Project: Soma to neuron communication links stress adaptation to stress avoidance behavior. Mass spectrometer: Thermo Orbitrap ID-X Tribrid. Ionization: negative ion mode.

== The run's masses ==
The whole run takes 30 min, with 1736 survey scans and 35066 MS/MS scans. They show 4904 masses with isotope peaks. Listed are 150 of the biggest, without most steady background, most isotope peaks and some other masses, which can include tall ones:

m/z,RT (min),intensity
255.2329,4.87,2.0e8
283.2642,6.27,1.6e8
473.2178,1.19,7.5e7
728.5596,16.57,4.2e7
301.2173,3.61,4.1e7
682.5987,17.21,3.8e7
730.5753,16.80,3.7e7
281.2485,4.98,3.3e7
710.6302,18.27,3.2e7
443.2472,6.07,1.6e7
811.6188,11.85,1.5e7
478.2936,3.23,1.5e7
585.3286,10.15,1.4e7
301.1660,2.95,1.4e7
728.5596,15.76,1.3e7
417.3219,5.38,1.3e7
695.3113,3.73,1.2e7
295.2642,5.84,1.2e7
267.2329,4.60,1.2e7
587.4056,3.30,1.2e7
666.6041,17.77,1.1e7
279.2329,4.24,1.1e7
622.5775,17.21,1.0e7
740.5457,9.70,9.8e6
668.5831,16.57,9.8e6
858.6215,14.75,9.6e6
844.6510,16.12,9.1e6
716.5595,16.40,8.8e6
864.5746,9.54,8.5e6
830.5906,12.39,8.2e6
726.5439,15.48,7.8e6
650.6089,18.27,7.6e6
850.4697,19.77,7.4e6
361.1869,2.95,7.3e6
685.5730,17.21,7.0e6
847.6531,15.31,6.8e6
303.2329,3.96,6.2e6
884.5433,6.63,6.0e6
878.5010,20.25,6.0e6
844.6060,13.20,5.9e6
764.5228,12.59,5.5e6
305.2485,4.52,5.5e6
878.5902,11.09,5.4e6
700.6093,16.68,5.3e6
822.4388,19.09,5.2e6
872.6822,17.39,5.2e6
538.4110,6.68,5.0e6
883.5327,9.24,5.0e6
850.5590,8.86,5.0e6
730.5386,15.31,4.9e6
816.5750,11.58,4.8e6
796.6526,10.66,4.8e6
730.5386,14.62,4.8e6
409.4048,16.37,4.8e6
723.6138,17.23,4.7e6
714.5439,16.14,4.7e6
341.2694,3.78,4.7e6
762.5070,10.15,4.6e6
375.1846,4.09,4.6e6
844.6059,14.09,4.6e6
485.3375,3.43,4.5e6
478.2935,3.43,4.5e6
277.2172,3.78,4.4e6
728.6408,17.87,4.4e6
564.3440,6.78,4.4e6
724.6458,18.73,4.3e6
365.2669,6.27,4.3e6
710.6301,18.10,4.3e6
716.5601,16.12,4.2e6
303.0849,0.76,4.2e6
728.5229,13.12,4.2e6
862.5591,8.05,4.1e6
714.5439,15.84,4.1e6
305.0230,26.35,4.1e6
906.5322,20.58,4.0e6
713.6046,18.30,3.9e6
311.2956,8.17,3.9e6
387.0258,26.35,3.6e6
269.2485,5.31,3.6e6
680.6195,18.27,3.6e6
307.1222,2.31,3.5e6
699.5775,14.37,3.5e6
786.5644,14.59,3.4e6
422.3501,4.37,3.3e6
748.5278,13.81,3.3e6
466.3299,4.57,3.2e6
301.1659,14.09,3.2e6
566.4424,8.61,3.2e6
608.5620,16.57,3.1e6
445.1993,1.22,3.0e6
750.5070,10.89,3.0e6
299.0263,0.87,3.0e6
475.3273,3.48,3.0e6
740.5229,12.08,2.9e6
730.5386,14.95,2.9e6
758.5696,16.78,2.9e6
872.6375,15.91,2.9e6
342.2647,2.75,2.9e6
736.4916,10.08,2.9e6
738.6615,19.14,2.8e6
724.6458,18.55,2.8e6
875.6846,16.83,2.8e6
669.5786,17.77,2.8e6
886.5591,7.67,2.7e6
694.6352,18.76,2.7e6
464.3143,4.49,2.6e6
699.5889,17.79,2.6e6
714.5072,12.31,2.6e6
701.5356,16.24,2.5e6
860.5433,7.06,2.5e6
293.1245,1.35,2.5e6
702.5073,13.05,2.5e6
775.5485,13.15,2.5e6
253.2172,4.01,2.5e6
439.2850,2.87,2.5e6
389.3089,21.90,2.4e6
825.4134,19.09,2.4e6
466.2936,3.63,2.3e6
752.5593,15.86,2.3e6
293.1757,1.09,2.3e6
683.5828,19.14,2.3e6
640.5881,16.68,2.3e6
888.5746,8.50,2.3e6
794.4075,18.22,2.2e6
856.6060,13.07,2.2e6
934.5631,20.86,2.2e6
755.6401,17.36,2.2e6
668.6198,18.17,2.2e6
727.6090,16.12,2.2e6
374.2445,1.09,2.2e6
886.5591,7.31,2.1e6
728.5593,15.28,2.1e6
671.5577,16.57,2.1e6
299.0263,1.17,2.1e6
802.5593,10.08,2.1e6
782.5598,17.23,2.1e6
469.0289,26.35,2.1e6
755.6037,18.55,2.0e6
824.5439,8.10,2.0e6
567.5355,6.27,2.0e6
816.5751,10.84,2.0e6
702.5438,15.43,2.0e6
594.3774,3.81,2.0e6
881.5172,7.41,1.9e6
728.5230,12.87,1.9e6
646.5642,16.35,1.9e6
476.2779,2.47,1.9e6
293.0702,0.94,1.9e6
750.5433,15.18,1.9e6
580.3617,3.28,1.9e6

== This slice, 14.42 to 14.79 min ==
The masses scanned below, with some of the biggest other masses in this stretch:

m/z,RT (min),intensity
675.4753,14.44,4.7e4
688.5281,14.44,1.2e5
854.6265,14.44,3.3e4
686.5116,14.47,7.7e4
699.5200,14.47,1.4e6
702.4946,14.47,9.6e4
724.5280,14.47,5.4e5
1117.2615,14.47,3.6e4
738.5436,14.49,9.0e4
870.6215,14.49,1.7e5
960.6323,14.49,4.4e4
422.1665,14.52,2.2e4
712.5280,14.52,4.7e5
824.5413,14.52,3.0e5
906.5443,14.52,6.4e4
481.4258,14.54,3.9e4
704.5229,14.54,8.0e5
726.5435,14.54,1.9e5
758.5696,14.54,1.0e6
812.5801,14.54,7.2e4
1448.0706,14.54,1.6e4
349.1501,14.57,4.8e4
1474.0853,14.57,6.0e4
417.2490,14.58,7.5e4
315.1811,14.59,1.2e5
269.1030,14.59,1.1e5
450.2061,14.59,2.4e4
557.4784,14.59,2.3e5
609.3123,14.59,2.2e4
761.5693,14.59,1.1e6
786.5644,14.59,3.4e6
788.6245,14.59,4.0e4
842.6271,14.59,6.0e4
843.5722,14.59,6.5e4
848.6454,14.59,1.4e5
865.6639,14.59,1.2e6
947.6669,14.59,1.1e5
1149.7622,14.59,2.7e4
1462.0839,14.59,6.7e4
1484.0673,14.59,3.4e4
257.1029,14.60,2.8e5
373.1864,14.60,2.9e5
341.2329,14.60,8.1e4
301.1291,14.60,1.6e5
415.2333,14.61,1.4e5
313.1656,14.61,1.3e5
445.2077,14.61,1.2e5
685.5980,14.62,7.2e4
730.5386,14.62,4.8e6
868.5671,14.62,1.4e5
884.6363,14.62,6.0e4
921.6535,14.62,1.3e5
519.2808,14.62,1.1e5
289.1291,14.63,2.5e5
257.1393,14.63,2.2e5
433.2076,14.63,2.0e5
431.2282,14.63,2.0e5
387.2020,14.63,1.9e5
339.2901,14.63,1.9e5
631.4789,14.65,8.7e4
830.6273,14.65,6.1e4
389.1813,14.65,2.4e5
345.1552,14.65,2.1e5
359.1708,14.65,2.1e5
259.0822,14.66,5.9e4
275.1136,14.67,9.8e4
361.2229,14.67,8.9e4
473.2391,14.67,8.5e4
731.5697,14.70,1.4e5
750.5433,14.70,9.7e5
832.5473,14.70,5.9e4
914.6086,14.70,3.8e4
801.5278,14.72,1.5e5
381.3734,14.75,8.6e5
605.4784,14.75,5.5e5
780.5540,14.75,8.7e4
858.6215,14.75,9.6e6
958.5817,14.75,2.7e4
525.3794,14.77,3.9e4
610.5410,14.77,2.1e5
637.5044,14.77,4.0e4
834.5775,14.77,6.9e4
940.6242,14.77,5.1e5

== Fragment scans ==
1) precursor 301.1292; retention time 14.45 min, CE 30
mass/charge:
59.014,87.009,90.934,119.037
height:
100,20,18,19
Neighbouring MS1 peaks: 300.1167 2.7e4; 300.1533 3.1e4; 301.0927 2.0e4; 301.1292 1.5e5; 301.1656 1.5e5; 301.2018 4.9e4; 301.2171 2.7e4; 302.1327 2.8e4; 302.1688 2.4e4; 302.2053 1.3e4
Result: Tentative composition C14H21O7-. Estimated probability 0.82. The spectrum may be mixed.
Peaks: 87.009: C3H3O3-; 59.014: C2H3O2-

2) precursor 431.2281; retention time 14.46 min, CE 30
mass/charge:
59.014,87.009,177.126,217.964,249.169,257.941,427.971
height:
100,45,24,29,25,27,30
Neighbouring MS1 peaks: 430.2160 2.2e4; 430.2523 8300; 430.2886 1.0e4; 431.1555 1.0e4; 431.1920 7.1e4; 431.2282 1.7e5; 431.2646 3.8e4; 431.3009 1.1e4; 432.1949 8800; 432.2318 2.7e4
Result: Composition C21H35O9-; not identified further. This scan alone may not settle the call. Estimated probability 0.98.
Peaks: 87.009: C3H3O3-; 59.014: C2H3O2-

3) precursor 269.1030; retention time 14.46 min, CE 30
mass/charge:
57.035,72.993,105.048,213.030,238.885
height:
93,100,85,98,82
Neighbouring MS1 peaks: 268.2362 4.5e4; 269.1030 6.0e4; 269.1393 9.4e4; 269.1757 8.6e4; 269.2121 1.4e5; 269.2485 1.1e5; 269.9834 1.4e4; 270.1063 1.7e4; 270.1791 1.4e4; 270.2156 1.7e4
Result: Tentative composition C13H17O6-. The spectrum may be mixed.

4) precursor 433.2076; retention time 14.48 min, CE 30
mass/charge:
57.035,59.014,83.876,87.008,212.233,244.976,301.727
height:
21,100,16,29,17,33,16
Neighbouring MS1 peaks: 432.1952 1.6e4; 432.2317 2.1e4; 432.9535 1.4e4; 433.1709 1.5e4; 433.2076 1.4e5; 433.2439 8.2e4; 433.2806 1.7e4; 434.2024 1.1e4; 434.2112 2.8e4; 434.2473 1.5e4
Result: Tentative composition C20H33O10-. This scan alone may not settle the call. Estimated probability 0.88.
Peaks: 87.008: C3H3O3-; 59.014: C2H3O2-; 57.035: C3H5O-

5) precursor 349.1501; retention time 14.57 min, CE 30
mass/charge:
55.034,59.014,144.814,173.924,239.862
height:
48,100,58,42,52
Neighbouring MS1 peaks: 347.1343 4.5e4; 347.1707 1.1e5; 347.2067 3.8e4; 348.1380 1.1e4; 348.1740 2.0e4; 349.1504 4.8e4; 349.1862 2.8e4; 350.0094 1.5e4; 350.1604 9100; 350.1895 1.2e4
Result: Tentative composition C15H25O9-. Much of the strong signal is not assigned to this ion.

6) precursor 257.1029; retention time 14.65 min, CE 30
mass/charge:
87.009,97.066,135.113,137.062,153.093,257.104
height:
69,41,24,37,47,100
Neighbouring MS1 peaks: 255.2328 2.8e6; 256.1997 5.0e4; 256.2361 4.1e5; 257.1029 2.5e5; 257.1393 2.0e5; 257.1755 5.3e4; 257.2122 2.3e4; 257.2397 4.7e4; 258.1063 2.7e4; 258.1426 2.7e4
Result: Composition C12H17O6-; not identified further. Estimated probability 0.91.
Peaks: 257.104: C12H17O6- precursor; 137.062: C8H9O2-; 97.066: C6H9O-; 87.009: C3H3O3-

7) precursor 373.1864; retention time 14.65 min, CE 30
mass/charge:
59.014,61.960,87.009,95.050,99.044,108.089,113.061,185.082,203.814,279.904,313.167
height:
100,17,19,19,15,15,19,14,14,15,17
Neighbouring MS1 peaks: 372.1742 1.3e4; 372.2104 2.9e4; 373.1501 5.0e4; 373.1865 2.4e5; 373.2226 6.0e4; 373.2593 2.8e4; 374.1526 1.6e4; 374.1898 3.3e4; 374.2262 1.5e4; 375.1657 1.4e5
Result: Composition C18H29O8-; not identified further. Estimated probability 0.98.
Peaks: 185.082: C9H13O4-; 113.061: C6H9O2-; 99.044: C5H7O2-; 95.050: C6H7O-; 87.009: C3H3O3-; 59.014: C2H3O2-

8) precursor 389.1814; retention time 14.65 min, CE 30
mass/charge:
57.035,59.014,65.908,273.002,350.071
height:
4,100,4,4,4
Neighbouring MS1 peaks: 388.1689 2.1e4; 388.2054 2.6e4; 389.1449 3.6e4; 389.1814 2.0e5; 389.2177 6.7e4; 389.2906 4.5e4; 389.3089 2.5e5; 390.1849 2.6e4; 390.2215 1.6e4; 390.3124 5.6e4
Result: Composition C18H29O9-; not identified further. Estimated probability 0.95.
Peaks: 59.014: C2H3O2-; 57.035: C3H5O-

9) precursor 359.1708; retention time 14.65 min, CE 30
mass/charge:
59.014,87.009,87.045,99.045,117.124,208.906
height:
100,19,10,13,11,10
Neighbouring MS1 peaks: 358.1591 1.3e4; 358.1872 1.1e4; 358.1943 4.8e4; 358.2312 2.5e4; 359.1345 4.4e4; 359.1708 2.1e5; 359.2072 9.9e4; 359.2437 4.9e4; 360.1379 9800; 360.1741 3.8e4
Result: Composition C17H27O8-; not identified further. Estimated probability 0.97.
Peaks: 99.045: C5H7O2-; 87.045: C4H7O2-; 87.009: C3H3O3-; 59.014: C2H3O2-

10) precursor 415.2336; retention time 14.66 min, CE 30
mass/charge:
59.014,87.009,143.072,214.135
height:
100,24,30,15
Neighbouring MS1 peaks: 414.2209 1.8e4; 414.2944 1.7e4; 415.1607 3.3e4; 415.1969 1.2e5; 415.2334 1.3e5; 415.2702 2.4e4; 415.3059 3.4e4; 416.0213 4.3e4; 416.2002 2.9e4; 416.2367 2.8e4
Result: Composition C21H35O8-; not identified further. Estimated probability 0.98.
Peaks: 143.072: C7H11O3-; 87.009: C3H3O3-; 59.014: C2H3O2-

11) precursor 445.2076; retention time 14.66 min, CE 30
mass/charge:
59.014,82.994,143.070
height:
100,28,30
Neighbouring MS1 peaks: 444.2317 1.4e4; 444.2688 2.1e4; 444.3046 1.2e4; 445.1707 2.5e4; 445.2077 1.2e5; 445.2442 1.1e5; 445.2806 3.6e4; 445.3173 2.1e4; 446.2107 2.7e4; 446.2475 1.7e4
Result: Composition C21H33O10-; not identified further. This scan alone may not settle the call. Estimated probability 0.96. The spectrum may be mixed.
Peaks: 59.014: C2H3O2-

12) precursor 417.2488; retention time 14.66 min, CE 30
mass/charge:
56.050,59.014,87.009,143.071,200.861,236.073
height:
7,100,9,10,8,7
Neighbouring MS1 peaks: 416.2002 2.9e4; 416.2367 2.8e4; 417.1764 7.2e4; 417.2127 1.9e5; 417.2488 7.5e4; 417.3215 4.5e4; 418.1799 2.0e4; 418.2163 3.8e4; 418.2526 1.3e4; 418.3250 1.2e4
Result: Composition C21H37O8-; not identified further. Estimated probability 0.99.
Peaks: 143.071: C7H11O3-; 87.009: C3H3O3-; 59.014: C2H3O2-

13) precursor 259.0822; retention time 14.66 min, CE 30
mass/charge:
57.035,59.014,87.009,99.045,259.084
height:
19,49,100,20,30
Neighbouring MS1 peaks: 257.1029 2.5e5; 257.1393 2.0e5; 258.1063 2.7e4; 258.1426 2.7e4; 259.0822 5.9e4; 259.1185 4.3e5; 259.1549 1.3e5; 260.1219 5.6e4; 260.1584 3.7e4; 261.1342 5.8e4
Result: Composition C11H15O7-; not identified further. Estimated probability 0.99.
Peaks: 259.084: C11H15O7- precursor; 99.045: C5H7O2-; 87.009: C3H3O3-; 59.014: C2H3O2-; 57.035: C3H5O-

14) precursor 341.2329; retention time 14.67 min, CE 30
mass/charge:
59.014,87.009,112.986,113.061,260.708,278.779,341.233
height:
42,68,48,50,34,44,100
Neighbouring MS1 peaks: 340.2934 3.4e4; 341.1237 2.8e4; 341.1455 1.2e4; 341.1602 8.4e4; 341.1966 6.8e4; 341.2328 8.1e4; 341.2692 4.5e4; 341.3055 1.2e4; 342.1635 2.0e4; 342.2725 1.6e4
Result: Tentative composition C19H33O5-. Estimated probability 0.81. The spectrum may be mixed.
Peaks: 341.233: C19H33O5- precursor; 113.061: C6H9O2-; 87.009: C3H3O3-; 59.014: C2H3O2-

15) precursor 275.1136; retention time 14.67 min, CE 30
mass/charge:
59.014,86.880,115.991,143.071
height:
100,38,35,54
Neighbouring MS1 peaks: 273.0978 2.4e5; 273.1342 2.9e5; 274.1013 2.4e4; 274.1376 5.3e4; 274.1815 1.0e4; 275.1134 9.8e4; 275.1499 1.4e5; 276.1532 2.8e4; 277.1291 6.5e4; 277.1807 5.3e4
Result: Composition C12H19O7-; not identified further. Estimated probability 0.91.
Peaks: 143.071: C7H11O3-; 59.014: C2H3O2-

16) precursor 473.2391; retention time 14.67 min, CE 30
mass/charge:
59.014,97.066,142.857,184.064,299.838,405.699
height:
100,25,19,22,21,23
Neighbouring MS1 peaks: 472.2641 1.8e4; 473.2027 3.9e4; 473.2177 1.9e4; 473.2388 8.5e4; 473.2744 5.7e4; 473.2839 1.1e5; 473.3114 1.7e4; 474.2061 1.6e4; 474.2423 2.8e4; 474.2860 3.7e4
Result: Tentative composition C23H37O10-. This scan alone may not settle the call. Estimated probability 0.72. The spectrum may be mixed.
Peaks: 97.066: C6H9O-; 59.014: C2H3O2-

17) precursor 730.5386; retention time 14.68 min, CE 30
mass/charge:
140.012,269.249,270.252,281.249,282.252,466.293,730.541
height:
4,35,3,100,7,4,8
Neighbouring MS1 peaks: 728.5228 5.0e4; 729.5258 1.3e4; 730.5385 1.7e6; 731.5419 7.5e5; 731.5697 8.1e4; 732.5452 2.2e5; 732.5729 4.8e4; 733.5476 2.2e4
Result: Fragments are those of a phosphatidylethanolamine. Mass fits PE 17:0_18:1, C40H78NO8P, as [M-H]-.
Peaks: 730.541: C40H77NO8P- precursor; 466.293: C22H45NO7P-; 281.249: C18H33O2-; 269.249: C17H33O2-; 140.012: C2H7NO4P-

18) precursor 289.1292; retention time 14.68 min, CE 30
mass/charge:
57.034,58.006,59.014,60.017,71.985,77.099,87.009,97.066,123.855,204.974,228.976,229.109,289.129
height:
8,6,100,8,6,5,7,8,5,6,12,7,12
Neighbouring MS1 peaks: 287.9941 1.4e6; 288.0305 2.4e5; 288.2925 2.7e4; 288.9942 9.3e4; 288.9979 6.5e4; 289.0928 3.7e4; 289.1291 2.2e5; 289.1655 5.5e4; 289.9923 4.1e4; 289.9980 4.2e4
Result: Tentative composition C13H21O7-. Estimated probability 0.80. The spectrum may be mixed.
Peaks: 289.129: C13H21O7- precursor; 229.109: C11H17O5- (loss of C2H4O2); 97.066: C6H9O-; 87.009: C3H3O3-; 59.014: C2H3O2-; 57.034: C3H5O-

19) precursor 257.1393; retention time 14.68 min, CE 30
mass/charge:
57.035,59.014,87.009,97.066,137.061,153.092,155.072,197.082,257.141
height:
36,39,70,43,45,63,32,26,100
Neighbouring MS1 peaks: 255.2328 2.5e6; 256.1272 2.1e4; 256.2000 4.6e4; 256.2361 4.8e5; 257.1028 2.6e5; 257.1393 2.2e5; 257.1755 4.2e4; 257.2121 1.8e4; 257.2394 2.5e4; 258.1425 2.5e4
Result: Composition C13H21O5-; not identified further. Estimated probability 1.00.
Peaks: 257.141: C13H21O5- precursor; 197.082: C10H13O4- (loss of C3H8O); 155.072: C8H11O3-; 153.092: C9H13O2-; 137.061: C8H9O2-; 97.066: C6H9O-; 87.009: C3H3O3-; 59.014: C2H3O2-; 57.035: C3H5O-

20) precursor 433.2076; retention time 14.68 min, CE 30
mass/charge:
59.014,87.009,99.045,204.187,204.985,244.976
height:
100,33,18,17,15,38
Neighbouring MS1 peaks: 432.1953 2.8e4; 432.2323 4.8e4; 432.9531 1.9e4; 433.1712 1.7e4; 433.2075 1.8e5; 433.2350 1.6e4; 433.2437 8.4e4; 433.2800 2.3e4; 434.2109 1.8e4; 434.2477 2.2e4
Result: Tentative composition C20H33O10-. This scan alone may not settle the call. Estimated probability 0.85.
Peaks: 99.045: C5H7O2-; 87.009: C3H3O3-; 59.014: C2H3O2-

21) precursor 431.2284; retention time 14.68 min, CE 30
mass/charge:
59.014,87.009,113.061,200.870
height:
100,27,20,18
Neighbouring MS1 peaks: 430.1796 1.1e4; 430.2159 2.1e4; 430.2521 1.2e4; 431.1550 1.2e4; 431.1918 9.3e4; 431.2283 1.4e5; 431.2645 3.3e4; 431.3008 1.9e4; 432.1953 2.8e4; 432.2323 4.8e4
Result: Tentative composition C21H35O9-. Estimated probability 0.51. The spectrum may be mixed.
Peaks: 113.061: C6H9O2-; 87.009: C3H3O3-; 59.014: C2H3O2-

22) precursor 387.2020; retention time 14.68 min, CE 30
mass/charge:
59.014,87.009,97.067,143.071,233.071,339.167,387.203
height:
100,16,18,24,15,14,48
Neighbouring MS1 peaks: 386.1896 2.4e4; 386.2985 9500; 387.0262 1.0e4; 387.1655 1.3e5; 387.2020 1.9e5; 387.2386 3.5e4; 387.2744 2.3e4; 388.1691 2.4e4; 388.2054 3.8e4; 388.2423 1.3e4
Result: Composition C19H31O8-; not identified further. Estimated probability 0.99.
Peaks: 387.203: C19H31O8- precursor; 143.071: C7H11O3-; 97.067: C6H9O-; 87.009: C3H3O3-; 59.014: C2H3O2-

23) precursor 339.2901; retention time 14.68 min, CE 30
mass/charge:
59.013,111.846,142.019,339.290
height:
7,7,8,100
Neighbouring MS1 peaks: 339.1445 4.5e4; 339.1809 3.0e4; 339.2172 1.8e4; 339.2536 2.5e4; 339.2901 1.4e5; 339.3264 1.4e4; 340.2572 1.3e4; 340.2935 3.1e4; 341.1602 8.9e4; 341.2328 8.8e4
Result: Tentative composition C21H39O3-.

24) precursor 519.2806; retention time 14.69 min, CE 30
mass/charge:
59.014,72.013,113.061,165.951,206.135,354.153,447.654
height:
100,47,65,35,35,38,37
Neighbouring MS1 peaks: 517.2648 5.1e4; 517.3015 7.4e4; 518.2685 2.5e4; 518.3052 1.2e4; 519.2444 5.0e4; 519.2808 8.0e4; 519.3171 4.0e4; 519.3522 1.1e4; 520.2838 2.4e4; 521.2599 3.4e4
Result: Tentative composition C25H43O11-. Estimated probability 0.65. The spectrum may be mixed.
Peaks: 113.061: C6H9O2-; 59.014: C2H3O2-

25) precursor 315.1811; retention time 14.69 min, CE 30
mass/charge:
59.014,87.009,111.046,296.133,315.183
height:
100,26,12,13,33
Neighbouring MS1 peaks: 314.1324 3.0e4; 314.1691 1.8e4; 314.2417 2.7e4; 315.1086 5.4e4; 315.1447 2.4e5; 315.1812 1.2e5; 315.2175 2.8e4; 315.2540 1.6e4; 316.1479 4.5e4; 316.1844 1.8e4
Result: Tentative composition C16H27O6-. Estimated probability 0.89. The spectrum may be mixed.
Peaks: 315.183: C16H27O6- precursor; 111.046: C6H7O2-; 87.009: C3H3O3-; 59.014: C2H3O2-

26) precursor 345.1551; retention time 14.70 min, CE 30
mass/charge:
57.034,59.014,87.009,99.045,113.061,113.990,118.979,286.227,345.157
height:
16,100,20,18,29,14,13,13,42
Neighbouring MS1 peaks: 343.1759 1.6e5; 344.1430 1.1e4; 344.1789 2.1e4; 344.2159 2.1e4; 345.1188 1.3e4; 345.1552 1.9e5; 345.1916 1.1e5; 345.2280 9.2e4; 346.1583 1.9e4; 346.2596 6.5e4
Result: Composition C16H25O8-; not identified further. Estimated probability 0.97.
Peaks: 345.157: C16H25O8- precursor; 113.061: C6H9O2-; 99.045: C5H7O2-; 87.009: C3H3O3-; 59.014: C2H3O2-; 57.034: C3H5O-

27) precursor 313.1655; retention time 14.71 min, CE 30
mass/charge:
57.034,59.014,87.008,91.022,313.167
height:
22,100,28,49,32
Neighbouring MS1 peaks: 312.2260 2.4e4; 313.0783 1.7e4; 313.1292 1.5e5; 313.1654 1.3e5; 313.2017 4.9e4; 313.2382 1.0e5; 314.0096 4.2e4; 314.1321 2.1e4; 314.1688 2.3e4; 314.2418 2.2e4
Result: Tentative composition C16H25O6-. This scan alone may not settle the call. Estimated probability 0.88. The spectrum may be mixed.
Peaks: 313.167: C16H25O6- precursor; 87.008: C3H3O3-; 59.014: C2H3O2-; 57.034: C3H5O-

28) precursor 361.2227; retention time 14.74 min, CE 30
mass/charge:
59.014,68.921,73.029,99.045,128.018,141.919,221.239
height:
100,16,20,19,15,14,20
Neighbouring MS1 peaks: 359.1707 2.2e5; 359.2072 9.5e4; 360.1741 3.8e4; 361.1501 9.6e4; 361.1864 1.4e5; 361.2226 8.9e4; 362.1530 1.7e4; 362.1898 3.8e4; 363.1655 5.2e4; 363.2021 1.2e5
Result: Composition C18H33O7-; not identified further. Estimated probability 0.99.
Peaks: 99.045: C5H7O2-; 73.029: C3H5O2-; 59.014: C2H3O2-

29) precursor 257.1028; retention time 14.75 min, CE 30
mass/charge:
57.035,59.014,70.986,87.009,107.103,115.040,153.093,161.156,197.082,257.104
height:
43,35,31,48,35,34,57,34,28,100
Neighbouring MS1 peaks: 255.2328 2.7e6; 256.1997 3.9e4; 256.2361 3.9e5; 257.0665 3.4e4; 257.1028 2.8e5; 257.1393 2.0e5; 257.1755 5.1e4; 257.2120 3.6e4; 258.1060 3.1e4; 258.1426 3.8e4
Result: Composition C12H17O6-; not identified further. Estimated probability 0.99.
Peaks: 257.104: C12H17O6- precursor; 197.082: C10H13O4- (loss of C2H4O2); 153.093: C9H13O2-; 115.040: C5H7O3-; 87.009: C3H3O3-; 59.014: C2H3O2-; 57.035: C3H5O-

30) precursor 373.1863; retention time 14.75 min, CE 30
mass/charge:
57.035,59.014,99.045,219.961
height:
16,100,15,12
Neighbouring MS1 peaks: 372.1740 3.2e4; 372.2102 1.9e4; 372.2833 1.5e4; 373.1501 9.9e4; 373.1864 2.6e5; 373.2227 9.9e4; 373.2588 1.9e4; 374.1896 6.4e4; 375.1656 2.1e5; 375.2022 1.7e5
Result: Composition C18H29O8-; not identified further. Estimated probability 0.99.
Peaks: 99.045: C5H7O2-; 59.014: C2H3O2-; 57.035: C3H5O-

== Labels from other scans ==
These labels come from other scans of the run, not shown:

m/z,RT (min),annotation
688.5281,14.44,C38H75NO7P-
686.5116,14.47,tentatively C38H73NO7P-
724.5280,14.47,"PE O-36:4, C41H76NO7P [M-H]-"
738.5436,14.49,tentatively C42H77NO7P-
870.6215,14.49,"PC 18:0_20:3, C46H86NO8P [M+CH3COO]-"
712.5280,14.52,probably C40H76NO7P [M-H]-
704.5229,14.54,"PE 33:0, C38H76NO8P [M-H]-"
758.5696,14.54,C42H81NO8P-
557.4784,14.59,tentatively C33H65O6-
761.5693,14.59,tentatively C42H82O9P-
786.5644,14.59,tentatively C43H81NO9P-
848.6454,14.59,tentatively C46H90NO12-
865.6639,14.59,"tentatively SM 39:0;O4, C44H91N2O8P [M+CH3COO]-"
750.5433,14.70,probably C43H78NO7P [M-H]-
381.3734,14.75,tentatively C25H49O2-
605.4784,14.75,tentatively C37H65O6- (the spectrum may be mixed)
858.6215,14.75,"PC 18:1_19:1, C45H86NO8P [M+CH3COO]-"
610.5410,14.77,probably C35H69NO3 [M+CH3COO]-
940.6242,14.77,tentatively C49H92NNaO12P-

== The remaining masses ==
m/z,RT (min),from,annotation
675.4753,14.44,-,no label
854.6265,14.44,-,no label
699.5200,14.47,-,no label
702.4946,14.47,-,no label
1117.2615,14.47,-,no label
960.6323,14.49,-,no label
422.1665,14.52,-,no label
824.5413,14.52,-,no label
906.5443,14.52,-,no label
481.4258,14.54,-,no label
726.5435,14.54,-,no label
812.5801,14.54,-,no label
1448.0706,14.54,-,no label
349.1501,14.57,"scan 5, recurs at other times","tentatively C15H25O9- (the spectrum may be mixed) (perhaps background, or a peak's tail)"
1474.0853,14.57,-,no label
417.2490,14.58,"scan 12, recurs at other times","C21H37O8- (perhaps background, or a peak's tail)"
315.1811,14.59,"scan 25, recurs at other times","tentatively C16H27O6- (the spectrum may be mixed) (perhaps background, or a peak's tail)"
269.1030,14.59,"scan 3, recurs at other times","tentatively C13H17O6- (the spectrum may be mixed) (perhaps background, or a peak's tail)"
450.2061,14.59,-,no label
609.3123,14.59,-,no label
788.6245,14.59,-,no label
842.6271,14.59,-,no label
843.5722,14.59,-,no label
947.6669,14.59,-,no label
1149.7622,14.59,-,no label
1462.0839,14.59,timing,probably [2M-H]- of the molecule that gives 730.5386 (PE 17:0_18:1)
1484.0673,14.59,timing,probably [2M+Na-2H]- of the molecule that gives 730.5386 (PE 17:0_18:1)
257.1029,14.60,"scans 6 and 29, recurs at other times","C12H17O6- (perhaps background, or a peak's tail)"
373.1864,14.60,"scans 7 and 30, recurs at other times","C18H29O8- (perhaps background, or a peak's tail)"
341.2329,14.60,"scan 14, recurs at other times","tentatively C19H33O5- (the spectrum may be mixed) (perhaps background, or a peak's tail)"
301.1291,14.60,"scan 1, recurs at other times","tentatively C14H21O7- (the spectrum may be mixed) (perhaps background, or a peak's tail)"
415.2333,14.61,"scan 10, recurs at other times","C21H35O8- (perhaps background, or a peak's tail)"
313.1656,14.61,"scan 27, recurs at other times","tentatively C16H25O6- (the spectrum may be mixed) (perhaps background, or a peak's tail)"
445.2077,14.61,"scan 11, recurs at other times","probably C21H33O10- (the spectrum may be mixed) (perhaps background, or a peak's tail)"
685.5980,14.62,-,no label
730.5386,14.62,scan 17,"PE 17:0_18:1, C40H78NO8P [M-H]-"
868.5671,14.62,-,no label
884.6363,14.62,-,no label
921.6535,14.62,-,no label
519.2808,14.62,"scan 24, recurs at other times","tentatively C25H43O11- (the spectrum may be mixed) (perhaps background, or a peak's tail)"
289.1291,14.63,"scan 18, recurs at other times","tentatively C13H21O7- (the spectrum may be mixed) (perhaps background, or a peak's tail)"
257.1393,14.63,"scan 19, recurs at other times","C13H21O5- (perhaps background, or a peak's tail)"
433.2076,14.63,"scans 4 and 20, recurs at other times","tentatively C20H33O10- (perhaps background, or a peak's tail)"
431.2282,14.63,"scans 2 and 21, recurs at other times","probably C21H35O9- (perhaps background, or a peak's tail)"
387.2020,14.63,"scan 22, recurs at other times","C19H31O8- (perhaps background, or a peak's tail)"
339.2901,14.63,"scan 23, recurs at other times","tentatively C21H39O3- (perhaps background, or a peak's tail)"
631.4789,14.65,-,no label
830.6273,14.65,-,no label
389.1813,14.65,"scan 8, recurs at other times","C18H29O9- (perhaps background, or a peak's tail)"
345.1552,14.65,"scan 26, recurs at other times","C16H25O8- (perhaps background, or a peak's tail)"
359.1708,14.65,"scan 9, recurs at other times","C17H27O8- (perhaps background, or a peak's tail)"
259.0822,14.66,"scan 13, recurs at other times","C11H15O7- (perhaps background, or a peak's tail)"
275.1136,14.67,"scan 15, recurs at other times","C12H19O7- (perhaps background, or a peak's tail)"
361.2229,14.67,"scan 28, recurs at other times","C18H33O7- (perhaps background, or a peak's tail)"
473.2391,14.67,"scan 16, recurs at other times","tentatively C23H37O10- (the spectrum may be mixed) (perhaps background, or a peak's tail)"
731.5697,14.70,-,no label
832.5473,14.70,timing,probably [M-H+CH3COONa]- of the molecule that gives 750.5433 (C43H78NO7P)
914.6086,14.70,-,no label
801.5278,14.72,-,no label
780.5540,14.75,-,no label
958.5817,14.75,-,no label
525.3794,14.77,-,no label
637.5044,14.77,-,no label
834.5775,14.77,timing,probably [M+Cl]- of the molecule that gives 858.6215 (PC 18:1_19:1)

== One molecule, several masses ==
- At 14.62 min, 3 masses probably come from one molecule, PE 17:0_18:1 (C40H78NO8P): 730.5386 [M-H]-, 1462.0839 [2M-H]- and 1484.0673 [2M+Na-2H]-.
- At 14.70 min, 2 masses probably come from one molecule, C43H78NO7P: 750.5433 [M-H]- and 832.5473 [M-H+CH3COONa]-.
- At 14.75 min, 2 masses probably come from one molecule, PC 18:1_19:1 (C45H86NO8P): 858.6215 [M+CH3COO]- and 834.5775 [M+Cl]-.